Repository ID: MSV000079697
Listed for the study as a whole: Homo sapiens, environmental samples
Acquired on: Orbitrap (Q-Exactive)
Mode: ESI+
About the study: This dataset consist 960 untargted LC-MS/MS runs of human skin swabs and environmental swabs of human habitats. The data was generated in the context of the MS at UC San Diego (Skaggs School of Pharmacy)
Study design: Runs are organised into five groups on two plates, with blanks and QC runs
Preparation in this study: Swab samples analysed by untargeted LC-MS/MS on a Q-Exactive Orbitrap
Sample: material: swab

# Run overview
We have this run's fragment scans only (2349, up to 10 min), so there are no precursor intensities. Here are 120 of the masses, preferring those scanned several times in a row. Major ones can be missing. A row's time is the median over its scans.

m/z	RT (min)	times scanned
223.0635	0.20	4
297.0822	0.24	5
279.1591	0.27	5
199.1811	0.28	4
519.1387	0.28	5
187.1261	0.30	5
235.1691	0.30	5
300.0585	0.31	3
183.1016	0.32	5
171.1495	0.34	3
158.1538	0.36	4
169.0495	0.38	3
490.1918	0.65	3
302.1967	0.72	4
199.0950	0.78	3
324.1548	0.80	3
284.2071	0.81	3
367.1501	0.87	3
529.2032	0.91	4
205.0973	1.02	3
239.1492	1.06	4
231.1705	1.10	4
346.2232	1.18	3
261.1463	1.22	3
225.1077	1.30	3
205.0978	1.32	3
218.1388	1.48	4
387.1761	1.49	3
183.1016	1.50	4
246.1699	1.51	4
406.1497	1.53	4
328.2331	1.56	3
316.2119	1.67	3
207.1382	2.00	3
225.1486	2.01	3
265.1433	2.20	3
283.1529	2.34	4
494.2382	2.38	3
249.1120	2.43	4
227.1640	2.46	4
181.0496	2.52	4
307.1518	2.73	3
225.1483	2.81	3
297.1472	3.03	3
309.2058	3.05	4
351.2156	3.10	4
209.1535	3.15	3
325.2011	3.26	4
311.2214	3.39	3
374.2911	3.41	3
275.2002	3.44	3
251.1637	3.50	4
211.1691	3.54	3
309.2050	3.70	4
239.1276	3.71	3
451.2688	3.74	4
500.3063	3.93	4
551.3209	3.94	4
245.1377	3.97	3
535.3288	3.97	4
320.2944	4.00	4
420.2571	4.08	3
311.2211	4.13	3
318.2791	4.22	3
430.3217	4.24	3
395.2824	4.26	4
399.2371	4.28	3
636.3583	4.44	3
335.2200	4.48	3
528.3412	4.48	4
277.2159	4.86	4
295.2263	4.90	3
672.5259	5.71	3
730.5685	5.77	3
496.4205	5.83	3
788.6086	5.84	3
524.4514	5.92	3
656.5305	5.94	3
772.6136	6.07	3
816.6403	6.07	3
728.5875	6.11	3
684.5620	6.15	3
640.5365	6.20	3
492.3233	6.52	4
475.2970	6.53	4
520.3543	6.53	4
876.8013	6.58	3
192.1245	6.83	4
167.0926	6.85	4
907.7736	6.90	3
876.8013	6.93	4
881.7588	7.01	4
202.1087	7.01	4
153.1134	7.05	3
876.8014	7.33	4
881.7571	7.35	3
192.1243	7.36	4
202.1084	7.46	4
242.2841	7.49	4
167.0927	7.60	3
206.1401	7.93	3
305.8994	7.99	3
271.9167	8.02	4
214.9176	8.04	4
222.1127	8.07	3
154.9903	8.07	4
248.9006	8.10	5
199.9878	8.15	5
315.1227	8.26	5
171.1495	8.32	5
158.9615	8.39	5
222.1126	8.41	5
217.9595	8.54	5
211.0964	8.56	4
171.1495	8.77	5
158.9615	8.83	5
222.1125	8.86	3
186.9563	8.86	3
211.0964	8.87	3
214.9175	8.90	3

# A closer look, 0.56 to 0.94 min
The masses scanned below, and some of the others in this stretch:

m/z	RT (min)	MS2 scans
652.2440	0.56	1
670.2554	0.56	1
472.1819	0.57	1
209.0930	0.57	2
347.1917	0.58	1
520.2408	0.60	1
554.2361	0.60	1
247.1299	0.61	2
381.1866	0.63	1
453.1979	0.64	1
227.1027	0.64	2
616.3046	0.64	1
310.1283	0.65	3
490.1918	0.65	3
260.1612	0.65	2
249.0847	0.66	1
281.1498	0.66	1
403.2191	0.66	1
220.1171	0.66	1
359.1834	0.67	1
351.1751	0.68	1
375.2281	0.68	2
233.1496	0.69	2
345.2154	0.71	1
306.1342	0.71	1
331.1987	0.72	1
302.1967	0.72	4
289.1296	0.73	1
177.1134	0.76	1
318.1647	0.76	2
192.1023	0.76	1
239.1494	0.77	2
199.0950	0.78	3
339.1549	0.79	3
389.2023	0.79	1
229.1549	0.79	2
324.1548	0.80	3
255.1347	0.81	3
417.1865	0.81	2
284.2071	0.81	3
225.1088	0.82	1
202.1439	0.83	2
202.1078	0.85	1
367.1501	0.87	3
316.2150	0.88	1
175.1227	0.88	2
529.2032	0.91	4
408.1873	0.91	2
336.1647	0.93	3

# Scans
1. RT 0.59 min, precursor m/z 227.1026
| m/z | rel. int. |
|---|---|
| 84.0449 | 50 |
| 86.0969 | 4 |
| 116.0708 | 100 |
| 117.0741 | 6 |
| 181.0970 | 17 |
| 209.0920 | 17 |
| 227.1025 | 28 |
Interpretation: [M+H]+ of PyroGlu-Pro (C10H14N2O4); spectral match. O=C1CCC(C(=O)N2CCCC2C(=O)O)N1. (Carboxylic acids and derivatives)

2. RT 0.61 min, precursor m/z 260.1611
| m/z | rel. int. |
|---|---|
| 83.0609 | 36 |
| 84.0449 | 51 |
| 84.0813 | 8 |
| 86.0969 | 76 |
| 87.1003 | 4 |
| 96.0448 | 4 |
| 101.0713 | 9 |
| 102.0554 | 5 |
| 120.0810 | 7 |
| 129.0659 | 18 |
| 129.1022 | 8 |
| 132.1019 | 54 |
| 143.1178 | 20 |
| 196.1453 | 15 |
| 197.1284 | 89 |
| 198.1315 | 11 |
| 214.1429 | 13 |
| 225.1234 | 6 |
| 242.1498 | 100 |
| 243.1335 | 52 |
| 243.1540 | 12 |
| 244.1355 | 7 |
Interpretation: Peaks explained: 242.1498 C11H20N3O3+, 197.1284 C10H17N2O2+. Likely formula C11H21N3O4 ([M+H]+, ion C11H22N3O4+). Class: Carboxylic acids and derivatives.
Chance of each structure for C11H21N3O4 [M+H]+: 10% Gln-Ile, CCC(C)C(NC(=O)C(N)CCC(N)=O)C(=O)O; 6% Gln-Leu, CC(C)CC(NC(=O)C(N)CCC(N)=O)C(=O)O; 84% not listed

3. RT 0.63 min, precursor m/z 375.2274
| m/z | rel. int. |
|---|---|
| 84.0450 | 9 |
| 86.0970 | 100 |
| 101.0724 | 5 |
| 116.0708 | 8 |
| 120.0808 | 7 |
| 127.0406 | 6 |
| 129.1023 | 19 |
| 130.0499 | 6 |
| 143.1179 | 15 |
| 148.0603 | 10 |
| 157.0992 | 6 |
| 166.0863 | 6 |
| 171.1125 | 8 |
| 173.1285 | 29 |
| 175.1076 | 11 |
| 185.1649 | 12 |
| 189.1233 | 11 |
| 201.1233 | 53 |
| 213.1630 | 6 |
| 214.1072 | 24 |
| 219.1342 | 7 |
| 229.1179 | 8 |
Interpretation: Tentative formulas, best first: C21H31N2O4+ 0.72. If right, neutral C21H30N2O4, [M+H]+. If C21H31N2O4+: fragment formulas: 214.1072 C10H16NO4+, 201.1233 C9H17N2O3+, 173.1285 C8H17N2O2+, 86.0970 C5H12N+.

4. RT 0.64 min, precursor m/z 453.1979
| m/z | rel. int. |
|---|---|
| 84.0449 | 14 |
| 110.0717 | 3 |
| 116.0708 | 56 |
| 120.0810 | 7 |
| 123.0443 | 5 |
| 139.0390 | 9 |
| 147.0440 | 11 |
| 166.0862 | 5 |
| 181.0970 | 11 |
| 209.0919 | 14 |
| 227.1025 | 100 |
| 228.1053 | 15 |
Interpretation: Appears at about the same time as scan 1, and the two masses fit one molecule, C10H14N2O4, as [M+H]+ there and [2M+H]+ here. That would make the ion C20H29N4O8+.

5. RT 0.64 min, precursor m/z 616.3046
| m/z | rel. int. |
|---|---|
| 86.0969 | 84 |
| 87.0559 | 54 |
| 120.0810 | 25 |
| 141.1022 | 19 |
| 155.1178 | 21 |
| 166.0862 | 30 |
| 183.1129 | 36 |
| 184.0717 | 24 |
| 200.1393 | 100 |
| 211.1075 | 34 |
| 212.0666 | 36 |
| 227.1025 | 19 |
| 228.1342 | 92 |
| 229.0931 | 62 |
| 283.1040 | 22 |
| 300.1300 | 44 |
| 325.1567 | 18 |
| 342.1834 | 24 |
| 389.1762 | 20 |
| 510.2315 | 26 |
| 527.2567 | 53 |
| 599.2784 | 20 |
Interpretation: Fragments: 228.1342 C10H18N3O3+, 200.1393 C9H18N3O2+, 86.0969 C5H12N+. Likely formula C24H41N9O10 ([M+H]+, ion C24H42N9O10+). Class: Polypeptides.

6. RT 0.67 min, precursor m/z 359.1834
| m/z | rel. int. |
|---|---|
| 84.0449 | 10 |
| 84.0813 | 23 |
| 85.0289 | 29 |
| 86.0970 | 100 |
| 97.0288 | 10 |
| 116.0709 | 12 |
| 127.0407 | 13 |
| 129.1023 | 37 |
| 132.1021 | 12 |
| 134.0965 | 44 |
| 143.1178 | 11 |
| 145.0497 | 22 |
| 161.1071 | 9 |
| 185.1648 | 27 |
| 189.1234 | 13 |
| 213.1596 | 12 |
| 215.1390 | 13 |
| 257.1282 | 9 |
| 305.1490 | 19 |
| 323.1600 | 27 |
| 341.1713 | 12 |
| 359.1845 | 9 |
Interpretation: By mass alone: 134.0965 C9H12N+, 129.1023 C6H13N2O+, 86.0970 C5H12N+, 85.0289 C4H5O2+, 84.0813 C5H10N+. Commonly read as 86.0970 (leucine or isoleucine immonium), 84.0813 (lysine or pipecolate immonium), though other structures fit.

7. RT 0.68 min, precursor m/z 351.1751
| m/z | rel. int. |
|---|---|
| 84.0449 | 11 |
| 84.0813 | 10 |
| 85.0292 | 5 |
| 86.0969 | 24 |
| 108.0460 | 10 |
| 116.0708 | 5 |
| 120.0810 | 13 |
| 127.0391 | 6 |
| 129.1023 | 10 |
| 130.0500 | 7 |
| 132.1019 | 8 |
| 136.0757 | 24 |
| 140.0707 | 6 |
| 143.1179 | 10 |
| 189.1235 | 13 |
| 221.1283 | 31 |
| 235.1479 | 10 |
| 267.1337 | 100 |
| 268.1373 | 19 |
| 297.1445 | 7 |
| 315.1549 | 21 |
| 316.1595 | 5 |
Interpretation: Neutral losses: 2 H2O to 315.1549, C6H10O5 to 189.1235. Peaks explained: 267.1337 C13H19N2O4+, 221.1283 C12H17N2O2+, 136.0757 C8H10NO+, 86.0969 C5H12N+. Likely formula C14H26N2O8 ([M+H]+, ion C14H27N2O8+). Class: Carboxylic acids and derivatives.
Chance of each structure for C14H26N2O8 [M+H]+: 10% CC(C)CC(NC(=O)CNCC(=O)C(O)C(O)C(O)CO)C(=O)O (in silico); 3% CCC(C)C(NC(=O)CNCC(=O)C(O)C(O)C(O)CO)C(=O)O (in silico); 87% not listed

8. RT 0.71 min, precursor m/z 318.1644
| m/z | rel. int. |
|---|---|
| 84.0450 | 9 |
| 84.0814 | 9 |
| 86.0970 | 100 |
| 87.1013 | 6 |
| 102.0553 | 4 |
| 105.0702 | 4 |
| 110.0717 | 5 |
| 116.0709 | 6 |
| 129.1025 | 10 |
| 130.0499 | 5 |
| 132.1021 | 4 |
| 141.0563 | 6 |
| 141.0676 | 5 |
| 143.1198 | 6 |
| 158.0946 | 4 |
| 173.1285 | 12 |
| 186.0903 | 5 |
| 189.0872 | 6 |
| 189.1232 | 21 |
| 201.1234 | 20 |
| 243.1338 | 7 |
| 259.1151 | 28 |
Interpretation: Neutral losses: C5H7NO3 to 189.1232. Likely formula C13H23N3O6 ([M+H]+, ion C13H24N3O6+). This scan alone may not settle the call.

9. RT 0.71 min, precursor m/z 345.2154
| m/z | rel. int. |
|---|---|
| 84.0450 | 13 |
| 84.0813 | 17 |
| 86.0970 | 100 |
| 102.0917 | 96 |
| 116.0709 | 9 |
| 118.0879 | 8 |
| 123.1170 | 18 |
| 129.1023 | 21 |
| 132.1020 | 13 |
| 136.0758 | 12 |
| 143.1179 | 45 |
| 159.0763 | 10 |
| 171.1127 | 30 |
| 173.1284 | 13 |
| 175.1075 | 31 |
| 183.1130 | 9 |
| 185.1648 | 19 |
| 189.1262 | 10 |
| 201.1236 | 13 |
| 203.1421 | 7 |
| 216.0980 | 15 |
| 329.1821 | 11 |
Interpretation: By mass alone: 143.1179 C7H15N2O+, 129.1023 C6H13N2O+, 123.1170 C9H15+, 102.0917 C5H12NO+, 86.0970 C5H12N+. Commonly read as 86.0970 (leucine or isoleucine immonium), though other structures fit.

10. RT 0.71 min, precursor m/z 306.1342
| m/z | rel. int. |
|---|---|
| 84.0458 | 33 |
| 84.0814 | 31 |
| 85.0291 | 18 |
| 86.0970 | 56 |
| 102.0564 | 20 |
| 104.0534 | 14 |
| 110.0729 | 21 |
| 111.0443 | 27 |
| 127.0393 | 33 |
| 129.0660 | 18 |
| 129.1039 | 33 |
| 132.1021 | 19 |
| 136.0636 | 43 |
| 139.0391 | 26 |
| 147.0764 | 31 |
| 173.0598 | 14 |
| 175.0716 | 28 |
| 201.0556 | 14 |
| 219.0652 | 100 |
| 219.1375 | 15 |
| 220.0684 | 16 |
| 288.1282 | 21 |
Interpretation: By mass alone: 147.0764 C5H11N2O3+, 127.0393 C6H7O3+, 111.0443 C6H7O2+, 86.0970 C5H12N+, 84.0814 C5H10N+. Commonly read as 86.0970 (leucine or isoleucine immonium), 84.0814 (lysine or pipecolate immonium), though other structures fit.

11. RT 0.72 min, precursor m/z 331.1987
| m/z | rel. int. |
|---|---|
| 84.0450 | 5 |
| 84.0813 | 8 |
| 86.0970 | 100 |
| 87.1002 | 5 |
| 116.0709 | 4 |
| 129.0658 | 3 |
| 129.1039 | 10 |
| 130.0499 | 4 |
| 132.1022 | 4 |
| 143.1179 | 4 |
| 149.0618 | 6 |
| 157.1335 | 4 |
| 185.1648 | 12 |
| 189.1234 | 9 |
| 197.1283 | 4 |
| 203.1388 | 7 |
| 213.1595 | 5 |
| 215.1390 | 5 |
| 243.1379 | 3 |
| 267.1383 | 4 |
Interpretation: Likely formula C14H26N4O5 ([M+H]+, ion C14H27N4O5+).

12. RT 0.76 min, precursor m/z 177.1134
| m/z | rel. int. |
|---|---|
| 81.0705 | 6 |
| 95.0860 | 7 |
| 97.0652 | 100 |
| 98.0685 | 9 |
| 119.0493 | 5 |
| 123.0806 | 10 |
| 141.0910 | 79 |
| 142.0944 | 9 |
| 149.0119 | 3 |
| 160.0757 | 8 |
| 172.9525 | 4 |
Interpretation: By mass alone: 123.0806 C8H11O+.

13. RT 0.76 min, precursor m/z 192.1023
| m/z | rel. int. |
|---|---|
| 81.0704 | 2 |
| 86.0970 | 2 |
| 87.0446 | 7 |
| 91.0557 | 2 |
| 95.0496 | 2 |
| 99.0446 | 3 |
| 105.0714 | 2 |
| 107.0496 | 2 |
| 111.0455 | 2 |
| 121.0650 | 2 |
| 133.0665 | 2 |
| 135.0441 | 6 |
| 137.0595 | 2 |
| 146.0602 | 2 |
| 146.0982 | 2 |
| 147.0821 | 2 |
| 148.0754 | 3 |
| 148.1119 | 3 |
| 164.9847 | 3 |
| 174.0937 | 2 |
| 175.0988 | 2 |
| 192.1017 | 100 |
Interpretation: Neutral losses: CO2 to 148.1119, CH3NO to 147.0821, CH2O2 to 146.0982, C2H6O to 146.0602. Fragment formulas: 135.0441 C8H7O2+, 87.0446 C4H7O2+. The ion is C11H14NO2+.

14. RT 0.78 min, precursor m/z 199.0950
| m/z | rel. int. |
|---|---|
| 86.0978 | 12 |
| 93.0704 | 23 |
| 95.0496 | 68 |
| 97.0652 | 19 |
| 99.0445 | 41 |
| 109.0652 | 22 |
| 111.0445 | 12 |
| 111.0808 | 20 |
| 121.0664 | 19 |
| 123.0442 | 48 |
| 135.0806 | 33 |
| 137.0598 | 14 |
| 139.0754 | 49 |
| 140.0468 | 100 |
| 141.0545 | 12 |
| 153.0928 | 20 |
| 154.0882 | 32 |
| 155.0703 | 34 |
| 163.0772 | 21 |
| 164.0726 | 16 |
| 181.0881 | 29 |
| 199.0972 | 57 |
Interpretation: By mass alone: 155.0703 C8H11O3+, 135.0806 C9H11O+, 123.0442 C7H7O2+, 99.0445 C5H7O2+, 95.0496 C6H7O+.

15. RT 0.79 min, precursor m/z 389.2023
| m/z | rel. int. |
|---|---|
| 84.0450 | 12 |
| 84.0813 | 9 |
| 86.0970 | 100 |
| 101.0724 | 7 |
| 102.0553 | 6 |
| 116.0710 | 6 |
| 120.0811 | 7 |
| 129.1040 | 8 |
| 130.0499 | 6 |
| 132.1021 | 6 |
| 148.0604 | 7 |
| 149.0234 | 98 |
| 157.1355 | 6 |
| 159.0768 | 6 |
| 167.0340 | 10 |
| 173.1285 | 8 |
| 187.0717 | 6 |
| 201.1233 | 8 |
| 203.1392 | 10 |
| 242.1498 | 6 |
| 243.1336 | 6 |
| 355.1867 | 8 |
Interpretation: Fragment formulas: 203.1392 C9H19N2O3+, 167.0340 C8H7O4+, 149.0234 C8H5O3+, 86.0970 C5H12N+, 84.0813 C5H10N+, 84.0450 C4H6NO+. Likely formula C16H28N4O7 ([M+H]+, ion C16H29N4O7+).

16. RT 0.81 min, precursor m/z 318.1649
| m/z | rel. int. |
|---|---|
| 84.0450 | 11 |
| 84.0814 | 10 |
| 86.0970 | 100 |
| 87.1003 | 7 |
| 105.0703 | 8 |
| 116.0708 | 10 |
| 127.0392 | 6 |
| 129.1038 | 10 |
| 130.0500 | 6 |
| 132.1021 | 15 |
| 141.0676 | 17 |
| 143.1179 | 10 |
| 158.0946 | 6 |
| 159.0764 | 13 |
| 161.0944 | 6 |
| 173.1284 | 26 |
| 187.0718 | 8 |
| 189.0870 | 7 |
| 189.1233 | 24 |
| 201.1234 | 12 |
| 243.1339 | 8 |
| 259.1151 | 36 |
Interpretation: Neutral losses: C5H7NO3 to 189.1233. Likely formula C13H23N3O6 ([M+H]+, ion C13H24N3O6+). This scan alone may not settle the call.

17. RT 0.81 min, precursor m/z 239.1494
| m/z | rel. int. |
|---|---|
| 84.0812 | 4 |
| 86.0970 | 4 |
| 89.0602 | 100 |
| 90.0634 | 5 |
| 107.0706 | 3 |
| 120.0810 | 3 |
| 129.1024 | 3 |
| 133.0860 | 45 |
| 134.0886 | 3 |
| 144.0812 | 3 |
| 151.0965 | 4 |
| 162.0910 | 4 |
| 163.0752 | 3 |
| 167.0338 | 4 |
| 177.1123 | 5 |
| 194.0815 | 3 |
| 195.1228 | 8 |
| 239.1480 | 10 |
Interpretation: Fragments: 195.1228 C8H19O5+, 177.1123 C8H17O4+, 133.0860 C6H13O3+, 89.0602 C4H9O2+. Likely pentaethylene glycol, OCCOCCOCCOCCOCCO (C10H22O6, [M+H]+). Class: Organooxygen compounds.
Chance of each structure for C10H22O6 [M+H]+: 77% pentaethylene glycol, OCCOCCOCCOCCOCCO; 23% not listed

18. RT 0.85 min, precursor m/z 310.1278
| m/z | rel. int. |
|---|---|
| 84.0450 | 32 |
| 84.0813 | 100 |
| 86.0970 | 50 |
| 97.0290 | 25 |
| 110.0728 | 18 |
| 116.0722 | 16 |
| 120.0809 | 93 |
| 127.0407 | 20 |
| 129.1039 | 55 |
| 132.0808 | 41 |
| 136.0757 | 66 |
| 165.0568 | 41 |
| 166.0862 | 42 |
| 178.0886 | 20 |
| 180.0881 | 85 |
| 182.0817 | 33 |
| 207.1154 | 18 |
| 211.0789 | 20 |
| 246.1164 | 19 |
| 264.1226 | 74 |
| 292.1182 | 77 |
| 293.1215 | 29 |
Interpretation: Neutral losses: H2O to 292.1182, CH2O2 to 264.1226. By mass alone: 136.0757 C8H10NO+, 132.0808 C9H10N+, 120.0809 C8H10N+, 86.0970 C5H12N+, 84.0813 C5H10N+. Commonly read as 136.0757 (tyrosine immonium), 120.0809 (phenylalanine immonium), 86.0970 (leucine or isoleucine immonium), though other structures fit.

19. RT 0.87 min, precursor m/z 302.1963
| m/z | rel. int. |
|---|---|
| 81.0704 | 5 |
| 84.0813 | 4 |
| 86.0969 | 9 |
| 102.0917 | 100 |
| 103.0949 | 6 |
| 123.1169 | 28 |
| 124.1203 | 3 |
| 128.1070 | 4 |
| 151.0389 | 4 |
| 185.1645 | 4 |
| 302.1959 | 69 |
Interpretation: Fragments: 151.0389 C8H7O3+, 123.1169 C9H15+, 102.0917 C5H12NO+, 86.0969 C5H12N+, 81.0704 C6H9+. Tentatively CC1(C)CC(OC(=O)CCC(=O)O)CC(C)(C)N1CCO (C15H27NO5, [M+H]+).
Chance of each structure for C15H27NO5 [M+H]+: 54% CC1(C)CC(OC(=O)CCC(=O)O)CC(C)(C)N1CCO; 7% CC1(C)CC(O)CC(C)(C)N1CCOC(=O)CCC(=O)O; 3% CCON1C(C)(C)CC(OC(=O)CCC(=O)O)CC1(C)C; 36% not listed

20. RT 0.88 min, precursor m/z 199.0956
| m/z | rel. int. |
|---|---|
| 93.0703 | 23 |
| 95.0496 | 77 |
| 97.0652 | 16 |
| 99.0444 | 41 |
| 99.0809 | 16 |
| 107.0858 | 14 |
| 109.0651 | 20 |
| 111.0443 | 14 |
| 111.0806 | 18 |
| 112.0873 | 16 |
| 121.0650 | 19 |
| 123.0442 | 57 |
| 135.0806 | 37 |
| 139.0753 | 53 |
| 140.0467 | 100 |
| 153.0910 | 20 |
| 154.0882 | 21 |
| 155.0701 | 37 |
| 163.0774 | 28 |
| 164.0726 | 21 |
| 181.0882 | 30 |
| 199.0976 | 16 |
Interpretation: Neutral losses: CH2O2 to 153.0910, C2H4O2 to 139.0753, CH2O2 + H2O to 135.0806. Likely formula C10H14O4 ([M+H]+, ion C10H15O4+). This scan alone may not settle the call.

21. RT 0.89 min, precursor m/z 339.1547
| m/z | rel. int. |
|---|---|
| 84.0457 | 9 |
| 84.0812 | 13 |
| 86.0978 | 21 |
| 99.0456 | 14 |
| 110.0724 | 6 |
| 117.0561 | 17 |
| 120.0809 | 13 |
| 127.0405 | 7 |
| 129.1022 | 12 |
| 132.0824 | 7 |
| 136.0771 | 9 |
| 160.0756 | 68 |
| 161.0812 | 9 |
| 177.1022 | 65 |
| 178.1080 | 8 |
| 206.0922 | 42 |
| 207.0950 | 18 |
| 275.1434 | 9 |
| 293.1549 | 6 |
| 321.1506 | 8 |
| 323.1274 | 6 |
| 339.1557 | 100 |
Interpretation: Neutral losses: C6H10O5 to 177.1022. The ion is C16H23N2O6+. This scan alone may not settle the call.

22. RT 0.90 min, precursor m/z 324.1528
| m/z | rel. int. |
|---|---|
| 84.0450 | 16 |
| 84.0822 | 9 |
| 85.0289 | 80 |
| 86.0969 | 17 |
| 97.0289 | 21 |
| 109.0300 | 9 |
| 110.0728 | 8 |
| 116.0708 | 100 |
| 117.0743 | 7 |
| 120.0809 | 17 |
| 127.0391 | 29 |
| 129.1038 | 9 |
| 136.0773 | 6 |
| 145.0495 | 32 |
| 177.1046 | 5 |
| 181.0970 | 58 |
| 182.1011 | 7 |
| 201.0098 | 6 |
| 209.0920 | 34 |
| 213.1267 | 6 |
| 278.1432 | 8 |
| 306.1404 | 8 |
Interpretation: By mass alone: 127.0391 C6H7O3+, 120.0809 C8H10N+, 116.0708 C5H10NO2+, 97.0289 C5H5O2+, 85.0289 C4H5O2+. Commonly read as 120.0809 (phenylalanine immonium), though other structures fit.

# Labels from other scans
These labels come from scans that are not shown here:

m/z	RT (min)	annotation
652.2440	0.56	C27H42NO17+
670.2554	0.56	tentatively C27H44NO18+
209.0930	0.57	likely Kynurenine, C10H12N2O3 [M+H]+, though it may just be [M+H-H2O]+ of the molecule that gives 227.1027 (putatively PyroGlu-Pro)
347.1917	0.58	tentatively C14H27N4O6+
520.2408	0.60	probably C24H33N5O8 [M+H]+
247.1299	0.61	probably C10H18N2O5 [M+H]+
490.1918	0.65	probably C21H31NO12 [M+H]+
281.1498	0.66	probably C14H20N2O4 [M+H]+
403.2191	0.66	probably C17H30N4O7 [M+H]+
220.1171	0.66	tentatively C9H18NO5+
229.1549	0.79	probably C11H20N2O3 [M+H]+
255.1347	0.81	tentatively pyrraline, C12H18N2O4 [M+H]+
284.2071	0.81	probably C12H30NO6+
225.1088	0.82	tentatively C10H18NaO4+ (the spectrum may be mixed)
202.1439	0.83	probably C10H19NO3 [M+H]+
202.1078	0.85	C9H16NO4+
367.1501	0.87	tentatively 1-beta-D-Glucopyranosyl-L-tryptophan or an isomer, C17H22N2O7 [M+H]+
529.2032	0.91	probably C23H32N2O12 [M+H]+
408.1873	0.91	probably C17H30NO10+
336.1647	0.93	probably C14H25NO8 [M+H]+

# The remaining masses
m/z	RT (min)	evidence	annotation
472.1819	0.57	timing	probably [M+H-H2O]+ of the molecule that gives 490.1918 (C21H31NO12)
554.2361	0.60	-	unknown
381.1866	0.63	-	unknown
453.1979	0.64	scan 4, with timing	probably [2M+H]+ of the molecule that gives 227.1027 (putatively PyroGlu-Pro)
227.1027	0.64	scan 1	putatively PyroGlu-Pro, C10H14N2O4 [M+H]+
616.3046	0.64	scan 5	probably C24H41N9O10 [M+H]+
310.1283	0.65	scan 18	unknown
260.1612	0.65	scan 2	probably C11H21N3O4 [M+H]+
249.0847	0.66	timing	probably [M+Na]+ of the molecule that gives 227.1027 (putatively PyroGlu-Pro)
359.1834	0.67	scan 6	unknown
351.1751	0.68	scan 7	probably C14H26N2O8 [M+H]+
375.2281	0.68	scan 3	unknown
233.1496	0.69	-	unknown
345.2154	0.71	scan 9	unknown
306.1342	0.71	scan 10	unknown
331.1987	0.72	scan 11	probably C14H26N4O5 [M+H]+
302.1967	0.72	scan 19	tentatively CC1(C)CC(OC(=O)CCC(=O)O)CC(C)(C)N1CCO, C15H27NO5 [M+H]+, usually a lab contaminant
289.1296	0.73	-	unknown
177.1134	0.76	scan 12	unknown
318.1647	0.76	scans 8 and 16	probably C13H23N3O6 [M+H]+
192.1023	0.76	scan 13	probably C11H14NO2+
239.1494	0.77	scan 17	likely pentaethylene glycol, C10H22O6 [M+H]+, usually a lab contaminant
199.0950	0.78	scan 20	probably C10H14O4 [M+H]+
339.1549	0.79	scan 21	probably C16H23N2O6+
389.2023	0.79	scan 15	probably C16H28N4O7 [M+H]+
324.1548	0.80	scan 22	unknown
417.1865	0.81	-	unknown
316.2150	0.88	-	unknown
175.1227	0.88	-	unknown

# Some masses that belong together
- At 0.64 min, 3 masses probably come from one molecule, putatively PyroGlu-Pro (C10H14N2O4): 227.1027 [M+H]+, 249.0847 [M+Na]+ and 453.1979 [2M+H]+.
- At 0.65 min, 2 masses probably come from one molecule, C21H31NO12: 490.1918 [M+H]+ and 472.1819 [M+H-H2O]+.